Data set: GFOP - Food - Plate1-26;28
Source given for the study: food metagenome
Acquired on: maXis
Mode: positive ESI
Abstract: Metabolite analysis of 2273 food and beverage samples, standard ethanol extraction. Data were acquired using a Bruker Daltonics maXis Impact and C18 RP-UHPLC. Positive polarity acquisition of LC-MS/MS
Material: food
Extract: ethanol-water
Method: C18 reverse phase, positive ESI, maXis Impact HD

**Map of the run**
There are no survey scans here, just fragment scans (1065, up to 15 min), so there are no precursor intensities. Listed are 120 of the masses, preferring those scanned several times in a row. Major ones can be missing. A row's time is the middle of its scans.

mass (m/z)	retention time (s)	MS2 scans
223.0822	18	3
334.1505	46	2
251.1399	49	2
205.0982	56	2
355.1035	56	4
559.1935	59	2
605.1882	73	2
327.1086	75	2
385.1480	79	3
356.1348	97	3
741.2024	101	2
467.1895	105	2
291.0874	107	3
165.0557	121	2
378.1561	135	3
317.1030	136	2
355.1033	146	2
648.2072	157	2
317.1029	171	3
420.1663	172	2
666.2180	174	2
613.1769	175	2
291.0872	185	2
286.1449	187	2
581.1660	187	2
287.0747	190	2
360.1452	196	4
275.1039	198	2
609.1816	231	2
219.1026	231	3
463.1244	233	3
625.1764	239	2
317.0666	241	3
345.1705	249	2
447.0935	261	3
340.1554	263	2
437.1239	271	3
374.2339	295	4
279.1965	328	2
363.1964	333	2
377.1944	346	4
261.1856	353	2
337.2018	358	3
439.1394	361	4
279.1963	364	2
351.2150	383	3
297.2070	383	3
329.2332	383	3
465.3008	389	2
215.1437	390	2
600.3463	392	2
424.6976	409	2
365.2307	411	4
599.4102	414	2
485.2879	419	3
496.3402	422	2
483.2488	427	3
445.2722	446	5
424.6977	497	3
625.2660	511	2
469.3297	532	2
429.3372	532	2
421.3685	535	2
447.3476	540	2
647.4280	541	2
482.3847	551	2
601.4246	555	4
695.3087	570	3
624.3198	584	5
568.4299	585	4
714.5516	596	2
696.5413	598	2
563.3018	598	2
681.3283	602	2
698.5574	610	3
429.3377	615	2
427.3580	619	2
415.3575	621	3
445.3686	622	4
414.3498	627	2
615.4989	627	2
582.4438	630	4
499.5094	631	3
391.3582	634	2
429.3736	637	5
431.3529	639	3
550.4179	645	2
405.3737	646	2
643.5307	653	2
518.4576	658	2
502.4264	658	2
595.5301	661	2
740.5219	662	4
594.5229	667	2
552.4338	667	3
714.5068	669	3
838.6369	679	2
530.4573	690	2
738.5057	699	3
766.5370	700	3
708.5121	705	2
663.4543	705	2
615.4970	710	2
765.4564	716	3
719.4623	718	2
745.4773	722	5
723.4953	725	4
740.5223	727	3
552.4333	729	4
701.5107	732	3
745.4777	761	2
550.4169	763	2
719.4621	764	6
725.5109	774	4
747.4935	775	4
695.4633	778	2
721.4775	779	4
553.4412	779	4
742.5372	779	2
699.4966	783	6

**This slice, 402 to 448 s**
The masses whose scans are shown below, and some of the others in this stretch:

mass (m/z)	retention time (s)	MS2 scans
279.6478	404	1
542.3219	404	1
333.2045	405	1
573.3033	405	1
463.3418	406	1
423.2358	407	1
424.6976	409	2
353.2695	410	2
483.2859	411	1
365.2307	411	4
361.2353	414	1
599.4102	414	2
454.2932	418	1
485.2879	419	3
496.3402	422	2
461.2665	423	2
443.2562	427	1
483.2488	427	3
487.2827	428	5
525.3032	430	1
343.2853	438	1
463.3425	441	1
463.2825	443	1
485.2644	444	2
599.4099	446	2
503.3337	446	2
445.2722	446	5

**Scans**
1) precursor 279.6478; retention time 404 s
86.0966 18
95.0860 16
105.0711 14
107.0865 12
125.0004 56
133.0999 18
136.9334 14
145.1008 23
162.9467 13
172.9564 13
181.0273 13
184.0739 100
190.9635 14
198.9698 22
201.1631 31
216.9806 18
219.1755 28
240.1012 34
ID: Unknown.

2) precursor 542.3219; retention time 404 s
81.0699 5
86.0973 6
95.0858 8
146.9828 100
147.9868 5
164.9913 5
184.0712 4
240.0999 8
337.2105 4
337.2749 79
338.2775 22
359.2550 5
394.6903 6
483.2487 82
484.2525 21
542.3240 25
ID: Ion C26H50NNaO7P+, likely [M+Na]+ of C26H50NO7P; structure open.
Peaks:
81.0699 = C6H9+
86.0973 = C5H12N+
95.0858 = C7H11+
146.9828 = C2H5NaO4P+
483.2487 = C23H41NaO7P+ (C3H9N lost)
542.3240 = precursor

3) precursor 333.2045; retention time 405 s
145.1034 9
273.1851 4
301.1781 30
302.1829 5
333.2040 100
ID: Ion formula probably C18H30NaO4+.
Peaks:
273.1851 = C16H26NaO2+ (C2H4O2 lost)
301.1781 = C17H26NaO3+ (CH4O lost)
333.2040 = precursor

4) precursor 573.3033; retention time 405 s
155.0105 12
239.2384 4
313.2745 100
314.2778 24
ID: Likely the lipid LPI 16:0 (C25H49O12P, [M+H]+).
Peaks:
155.0105 = C3H8O5P+
239.2384 = C16H31O+
313.2745 = C19H37O3+

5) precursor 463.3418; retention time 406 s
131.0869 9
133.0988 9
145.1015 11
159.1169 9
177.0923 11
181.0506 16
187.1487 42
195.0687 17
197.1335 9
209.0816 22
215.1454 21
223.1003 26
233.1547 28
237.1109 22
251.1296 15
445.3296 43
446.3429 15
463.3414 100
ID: Small ions: 145.1015 C11H13+, 131.0869 C10H11+. Candidate ion formulas, none certain: C26H48NaO5+ 0.21.

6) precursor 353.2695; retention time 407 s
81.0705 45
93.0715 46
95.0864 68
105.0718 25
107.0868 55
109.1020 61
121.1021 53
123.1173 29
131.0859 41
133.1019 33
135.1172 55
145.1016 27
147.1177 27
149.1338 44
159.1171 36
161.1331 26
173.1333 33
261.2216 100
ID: Tentatively the lipid MG 18:3 (C21H36O4, [M+H]+).
Peaks:
81.0705 = C6H9+
95.0864 = C7H11+
107.0868 = C8H11+
109.1020 = C8H13+
121.1021 = C9H13+
123.1173 = C9H15+
131.0859 = C10H11+
133.1019 = C10H13+
135.1172 = C10H15+
145.1016 = C11H13+
147.1177 = C11H15+
149.1338 = C11H17+
159.1171 = C12H15+
161.1331 = C12H17+ (C9H20O4 lost)
173.1333 = C13H17+
261.2216 = C18H29O+ (C3H8O3 lost)

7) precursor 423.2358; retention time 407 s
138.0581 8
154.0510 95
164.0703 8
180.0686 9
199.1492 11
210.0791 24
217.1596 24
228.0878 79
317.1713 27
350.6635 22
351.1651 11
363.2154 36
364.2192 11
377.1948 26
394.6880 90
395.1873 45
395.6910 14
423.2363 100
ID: Mass differences fit C2H6O to 377.1948, C2H4O2 to 363.2154. Small ions: 154.0510 C7H8NO3+.

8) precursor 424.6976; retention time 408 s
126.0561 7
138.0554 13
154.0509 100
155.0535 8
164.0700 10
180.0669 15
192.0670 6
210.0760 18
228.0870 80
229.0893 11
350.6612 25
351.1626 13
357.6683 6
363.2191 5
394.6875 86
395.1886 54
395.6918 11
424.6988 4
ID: Mass differences fit CH2O to 394.6875. Small ions: 154.0509 C7H8NO3+, 126.0561 C6H8NO2+.

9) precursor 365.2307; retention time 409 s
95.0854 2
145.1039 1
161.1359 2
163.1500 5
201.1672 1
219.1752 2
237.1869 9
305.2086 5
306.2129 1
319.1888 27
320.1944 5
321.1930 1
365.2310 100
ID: Mass differences fit C2H6O to 319.1888. Small ions: 163.1500 C12H19+, 95.0854 C7H11+. Candidate ion formulas, none certain: C19H34NaO5+ 0.08.

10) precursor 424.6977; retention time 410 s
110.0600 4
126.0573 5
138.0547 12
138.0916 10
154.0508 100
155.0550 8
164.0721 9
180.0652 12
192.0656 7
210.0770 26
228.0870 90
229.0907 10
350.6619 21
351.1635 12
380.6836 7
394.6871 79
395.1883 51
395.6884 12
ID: Mass differences fit CH2O to 394.6871. Small ions: 154.0508 C7H8NO3+.

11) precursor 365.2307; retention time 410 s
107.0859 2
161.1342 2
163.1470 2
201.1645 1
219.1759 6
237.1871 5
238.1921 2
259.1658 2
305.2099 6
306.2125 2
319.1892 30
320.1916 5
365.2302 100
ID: Mass differences fit C2H6O to 319.1892, C2H4O2 to 305.2099. Small ions: 161.1342 C12H17+, 107.0859 C8H11+.

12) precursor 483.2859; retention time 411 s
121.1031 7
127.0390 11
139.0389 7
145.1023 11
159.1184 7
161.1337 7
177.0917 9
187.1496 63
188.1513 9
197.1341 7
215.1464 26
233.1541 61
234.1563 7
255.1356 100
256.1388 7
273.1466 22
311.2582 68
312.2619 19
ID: Small ions: 161.1337 C12H17+, 159.1184 C12H15+, 145.1023 C11H13+.

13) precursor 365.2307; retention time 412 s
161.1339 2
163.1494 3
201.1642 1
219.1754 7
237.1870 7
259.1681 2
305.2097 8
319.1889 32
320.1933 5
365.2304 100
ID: Mass differences fit C2H6O to 319.1889, C2H4O2 to 305.2097. Small ions: 163.1494 C12H19+, 161.1339 C12H17+. Candidate ion formulas, none certain: C19H34NaO5+ 0.11.

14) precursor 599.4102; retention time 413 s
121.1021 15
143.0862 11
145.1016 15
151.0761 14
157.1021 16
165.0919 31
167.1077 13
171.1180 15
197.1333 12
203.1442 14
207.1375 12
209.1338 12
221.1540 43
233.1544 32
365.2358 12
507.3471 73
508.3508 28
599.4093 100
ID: Small ions: 171.1180 C13H15+, 157.1021 C12H13+, 145.1016 C11H13+, 143.0862 C11H11+, 121.1021 C9H13+.

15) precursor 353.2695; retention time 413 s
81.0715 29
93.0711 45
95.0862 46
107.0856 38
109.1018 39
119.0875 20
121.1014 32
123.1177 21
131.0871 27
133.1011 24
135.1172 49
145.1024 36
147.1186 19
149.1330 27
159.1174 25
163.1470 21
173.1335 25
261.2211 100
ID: Ion formula C21H37O4+; adduct and structure open.
Peaks:
93.0711 = C7H9+
95.0862 = C7H11+
107.0856 = C8H11+
109.1018 = C8H13+
121.1014 = C9H13+
123.1177 = C9H15+
131.0871 = C10H11+
133.1011 = C10H13+
135.1172 = C10H15+
145.1024 = C11H13+
147.1186 = C11H15+
149.1330 = C11H17+
159.1174 = C12H15+
173.1335 = C13H17+

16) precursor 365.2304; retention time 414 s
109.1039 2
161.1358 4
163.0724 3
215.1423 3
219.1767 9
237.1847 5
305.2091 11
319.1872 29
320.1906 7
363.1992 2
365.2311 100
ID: Mass differences fit C2H4O2 to 305.2091. Candidate ion formulas, none certain: C16H33N2O7+ 0.08.

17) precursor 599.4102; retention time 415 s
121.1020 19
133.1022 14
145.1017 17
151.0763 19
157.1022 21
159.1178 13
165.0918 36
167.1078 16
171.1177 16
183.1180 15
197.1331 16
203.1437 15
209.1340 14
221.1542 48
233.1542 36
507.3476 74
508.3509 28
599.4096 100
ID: Ion formula C40H55O4+; adduct and structure open.
Peaks:
121.1020 = C9H13+
133.1022 = C10H13+
145.1017 = C11H13+
151.0763 = C9H11O2+
157.1022 = C12H13+
159.1178 = C12H15+
165.0918 = C10H13O2+
167.1078 = C10H15O2+
171.1177 = C13H15+
183.1180 = C14H15+
197.1331 = C15H17+
203.1437 = C14H19O+
209.1340 = C16H17+
221.1542 = C14H21O2+
233.1542 = C15H21O2+
507.3476 = C33H47O4+ (C7H8 lost)
599.4096 = precursor

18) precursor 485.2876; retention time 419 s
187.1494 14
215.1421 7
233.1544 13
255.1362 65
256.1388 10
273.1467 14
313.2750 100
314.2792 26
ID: Tentatively the lipid LPG 16:0 (C22H45O9P, [M+H]+).
Peaks:
187.1494 = C14H19+
233.1544 = C15H21O2+
255.1362 = C10H24O5P+
273.1467 = C10H26O6P+
313.2750 = C19H37O3+ (C3H9O6P lost)

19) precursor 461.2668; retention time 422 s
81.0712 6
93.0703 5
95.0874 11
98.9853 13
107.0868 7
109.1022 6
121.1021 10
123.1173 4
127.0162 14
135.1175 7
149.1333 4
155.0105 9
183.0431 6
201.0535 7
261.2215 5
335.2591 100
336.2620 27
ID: Ion C23H42O7P+, likely [M+H]+ of C23H41O7P; structure open.
Peaks:
81.0712 = C6H9+
93.0703 = C7H9+
98.9853 = H4O4P+
107.0868 = C8H11+
109.1022 = C8H13+
121.1021 = C9H13+
123.1173 = C9H15+
127.0162 = C2H8O4P+
135.1175 = C10H15+
149.1333 = C11H17+
155.0105 = C3H8O5P+
183.0431 = C5H12O5P+
201.0535 = C5H14O6P+
335.2591 = C21H35O3+ (C2H7O4P lost)
Candidates for C23H41O7P [M+H]+, with the chance of each:
CCC=CCC=CCC=CCCCCCCCC(=O)OCC(O)COP(=O)(O)OCC 0.44
CCC=CCC=CCC=CCCCCCCCC(=O)OC(CO)COP(=O)(O)OCC (in silico) 0.04
other 0.52

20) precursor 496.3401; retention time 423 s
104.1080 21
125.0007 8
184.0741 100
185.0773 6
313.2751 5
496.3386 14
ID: LPC 16:0, C24H50NO7P, [M+H]+; lysophosphatidylcholine by its class-specific fragments.
Peaks:
104.1080 = C5H14NO+
125.0007 = C2H6O4P+
184.0741 = C5H15NO4P+
313.2751 = C19H37O3+ (C5H14NO4P lost)
496.3386 = precursor

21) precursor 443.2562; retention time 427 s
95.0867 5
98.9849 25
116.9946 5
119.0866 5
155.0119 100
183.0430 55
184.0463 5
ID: Comes out with scan 19, and together they fit one molecule, C23H41O7P, as [M+H]+ there and [M+H-H2O]+ here. That would make the ion C23H40O6P+.
Peaks:
95.0867 = C7H11+
98.9849 = H4O4P+
119.0866 = C9H11+
155.0119 = C3H8O5P+
183.0430 = C5H12O5P+

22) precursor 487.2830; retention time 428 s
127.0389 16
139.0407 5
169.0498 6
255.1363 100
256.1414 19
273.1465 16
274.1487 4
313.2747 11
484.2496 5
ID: Ion formula probably C30H40NaO4+.
Peaks:
127.0389 = C6H7O3+
139.0407 = C7H7O3+
169.0498 = C8H9O4+
255.1363 = C15H20NaO2+
273.1465 = C15H22NaO3+

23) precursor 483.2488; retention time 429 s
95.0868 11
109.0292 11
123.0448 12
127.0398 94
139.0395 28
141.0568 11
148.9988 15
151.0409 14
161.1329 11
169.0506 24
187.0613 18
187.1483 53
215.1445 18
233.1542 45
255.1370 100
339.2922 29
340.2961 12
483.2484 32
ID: Elutes with scan 19, and the two masses fit one molecule, C23H41O7P, as [M+H]+ there and [M+Na]+ here. That would make the ion C23H41NaO7P+.
Peaks:
95.0868 = C7H11+
109.0292 = C6H5O2+
123.0448 = C7H7O2+
127.0398 = C6H7O3+
139.0395 = C7H7O3+
148.9988 = C2H7NaO4P+
151.0409 = C8H7O3+
161.1329 = C12H17+
169.0506 = C8H9O4+
215.1445 = C15H19O+
233.1542 = C15H21O2+
339.2922 = C21H39O3+ (C2H2NaO4P lost)
483.2484 = precursor
Candidates for C23H41O7P [M+Na]+, with the chance of each:
CCC=CCC=CCC=CCCCCCCCC(=O)OCC(O)COP(=O)(O)OCC 0.36
other 0.64

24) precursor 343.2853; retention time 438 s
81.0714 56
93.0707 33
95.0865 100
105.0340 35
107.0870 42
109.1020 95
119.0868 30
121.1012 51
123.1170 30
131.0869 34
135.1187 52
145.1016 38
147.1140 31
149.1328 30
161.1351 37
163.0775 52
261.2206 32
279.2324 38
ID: Ion C20H39O4+, likely [M+H]+ of C20H38O4; structure open. Likely class: Fatty Acyls.
Peaks:
93.0707 = C7H9+
95.0865 = C7H11+
105.0340 = C7H5O+
107.0870 = C8H11+
109.1020 = C8H13+
119.0868 = C9H11+
121.1012 = C9H13+
123.1170 = C9H15+
131.0869 = C10H11+
145.1016 = C11H13+
149.1328 = C11H17+
279.2324 = C18H31O2+

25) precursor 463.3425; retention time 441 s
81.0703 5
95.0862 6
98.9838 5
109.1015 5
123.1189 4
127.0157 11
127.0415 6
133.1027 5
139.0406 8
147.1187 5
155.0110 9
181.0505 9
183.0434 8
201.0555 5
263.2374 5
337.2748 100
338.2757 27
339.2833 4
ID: Ion formula probably C28H47O5+.
Peaks:
81.0703 = C6H9+
95.0862 = C7H11+
109.1015 = C8H13+
133.1027 = C10H13+
139.0406 = C7H7O3+
147.1187 = C11H15+
181.0505 = C9H9O4+
201.0555 = C12H9O3+
263.2374 = C18H31O+
337.2748 = C21H37O3+ (C7H10O2 lost)

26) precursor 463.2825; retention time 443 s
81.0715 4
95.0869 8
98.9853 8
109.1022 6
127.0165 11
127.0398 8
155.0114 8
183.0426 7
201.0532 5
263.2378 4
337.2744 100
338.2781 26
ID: Tentatively CCCCCC=CCC=CCCCCCCCC(=O)OCC(O)COP(=O)(O)OCC or a related isomer (C23H43O7P, [M+H]+).
Peaks:
95.0869 = C7H11+
98.9853 = H4O4P+
109.1022 = C8H13+
127.0165 = C2H8O4P+
127.0398 = C6H7O3+
155.0114 = C3H8O5P+
183.0426 = C5H12O5P+
201.0532 = C5H14O6P+
263.2378 = C18H31O+
337.2744 = C21H37O3+ (C2H7O4P lost)
Candidates for C23H43O7P [M+H]+, with the chance of each:
CCCCCC=CCC=CCCCCCCCC(=O)OCC(O)COP(=O)(O)OCC 0.41
CCCCCC=CCC=CCCCCCCCC(=O)OC(CO)COP(=O)(O)OCC (in silico) 0.05
other 0.54

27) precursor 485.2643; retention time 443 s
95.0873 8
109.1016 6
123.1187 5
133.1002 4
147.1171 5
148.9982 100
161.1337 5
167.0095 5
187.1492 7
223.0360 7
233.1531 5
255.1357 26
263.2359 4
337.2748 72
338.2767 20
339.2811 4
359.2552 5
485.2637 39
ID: Appears at about the same time as scan 26, and the two masses fit one molecule, C23H43O7P, as [M+H]+ there and [M+Na]+ here. Tentatively CCCCCC=CCC=CCCCCCCCC(=O)OCC(O)COP(=O)(O)OCC or a related isomer (C23H43O7P, [M+Na]+).
Peaks:
109.1016 = C8H13+
147.1171 = C11H15+
148.9982 = C2H7NaO4P+
161.1337 = C12H17+
167.0095 = C2H9NaO5P+
187.1492 = C14H19+
223.0360 = C5H13NaO6P+
233.1531 = C13H22NaO2+
263.2359 = C16H32NaO+
485.2637 = precursor
Candidates for C23H43O7P [M+Na]+, with the chance of each:
CCCCCC=CCC=CCCCCCCCC(=O)OCC(O)COP(=O)(O)OCC 0.35
CCCCCC=CCC=CCCCCCCCC(=O)OCC(O)COP(=O)(OC)OC (in silico) 0.07
other 0.58

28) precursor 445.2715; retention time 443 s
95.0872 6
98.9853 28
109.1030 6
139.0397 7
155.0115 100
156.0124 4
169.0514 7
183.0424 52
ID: Appears at about the same time as scan 26, and the two masses fit one molecule, C23H43O7P, as [M+H]+ there and [M+H-H2O]+ here. So this ion is probably C23H42O6P+.
Peaks:
98.9853 = H4O4P+
139.0397 = C7H7O3+
155.0115 = C3H8O5P+
183.0424 = C5H12O5P+

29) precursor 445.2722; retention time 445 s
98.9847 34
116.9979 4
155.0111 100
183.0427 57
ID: Appears at about the same time as scan 26, and together they fit one molecule, C23H43O7P, as [M+H]+ there and [M+H-H2O]+ here. So this ion is probably C23H42O6P+.
Peaks:
98.9847 = H4O4P+
155.0111 = C3H8O5P+
183.0427 = C5H12O5P+

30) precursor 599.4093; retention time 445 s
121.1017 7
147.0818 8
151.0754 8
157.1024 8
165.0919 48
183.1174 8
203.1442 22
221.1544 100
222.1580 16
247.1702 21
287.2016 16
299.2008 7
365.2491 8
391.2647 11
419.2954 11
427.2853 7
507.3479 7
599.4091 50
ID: Small ions: 157.1024 C12H13+, 121.1017 C9H13+. Candidate ion formulas, none certain: C35H55N2O6+ 0.09.

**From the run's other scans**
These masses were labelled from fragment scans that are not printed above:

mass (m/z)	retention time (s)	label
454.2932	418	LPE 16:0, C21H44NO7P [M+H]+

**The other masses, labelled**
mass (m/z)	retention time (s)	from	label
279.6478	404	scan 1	unassigned
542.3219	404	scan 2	probably C26H50NO7P [M+Na]+
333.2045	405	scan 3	tentatively C18H30NaO4+
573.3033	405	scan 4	likely LPI 16:0, C25H49O12P [M+H]+
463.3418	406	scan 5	unassigned
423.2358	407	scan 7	unassigned
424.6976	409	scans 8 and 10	unassigned
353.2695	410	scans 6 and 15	tentatively MG 18:3, C21H36O4 [M+H]+
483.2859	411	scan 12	unassigned
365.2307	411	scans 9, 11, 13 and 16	unassigned
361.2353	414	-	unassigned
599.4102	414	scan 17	C40H55O4+
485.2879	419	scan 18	tentatively LPG 16:0, C22H45O9P [M+H]+
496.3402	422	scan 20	LPC 16:0, C24H50NO7P [M+H]+
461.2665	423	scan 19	probably C23H41O7P [M+H]+
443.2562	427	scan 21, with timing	probably [M+H-H2O]+ of the molecule that gives 461.2665 (C23H41O7P)
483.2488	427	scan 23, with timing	probably [M+Na]+ of the molecule that gives 461.2665 (C23H41O7P)
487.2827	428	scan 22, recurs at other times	tentatively C30H40NaO4+ (perhaps background, or a peak's tail)
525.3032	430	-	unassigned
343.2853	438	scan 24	probably C20H38O4 [M+H]+
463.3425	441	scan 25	tentatively C28H47O5+
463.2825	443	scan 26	tentatively CCCCCC=CCC=CCCCCCCCC(=O)OCC(O)COP(=O)(O)OCC or an isomer, C23H43O7P [M+H]+
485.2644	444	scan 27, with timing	probably [M+Na]+ of the molecule that gives 463.2825 (tentatively CCCCCC=CCC=CCCCCCCCC(=O)OCC(O)COP(=O)(O)OCC or an isomer)
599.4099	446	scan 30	unassigned
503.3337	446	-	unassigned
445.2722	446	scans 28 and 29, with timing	probably [M+H-H2O]+ of the molecule that gives 463.2825 (tentatively CCCCCC=CCC=CCCCCCCCC(=O)OCC(O)COP(=O)(O)OCC or an isomer)

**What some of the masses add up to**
- At 423 s, 3 masses probably come from one molecule, C23H41O7P: 461.2665 [M+H]+, 483.2488 [M+Na]+ and 443.2562 [M+H-H2O]+.
- At 443 s, 3 masses probably come from one molecule, tentatively CCCCCC=CCC=CCCCCCCCC(=O)OCC(O)COP(=O)(O)OCC or an isomer (C23H43O7P): 463.2825 [M+H]+, 485.2644 [M+Na]+ and 445.2722 [M+H-H2O]+.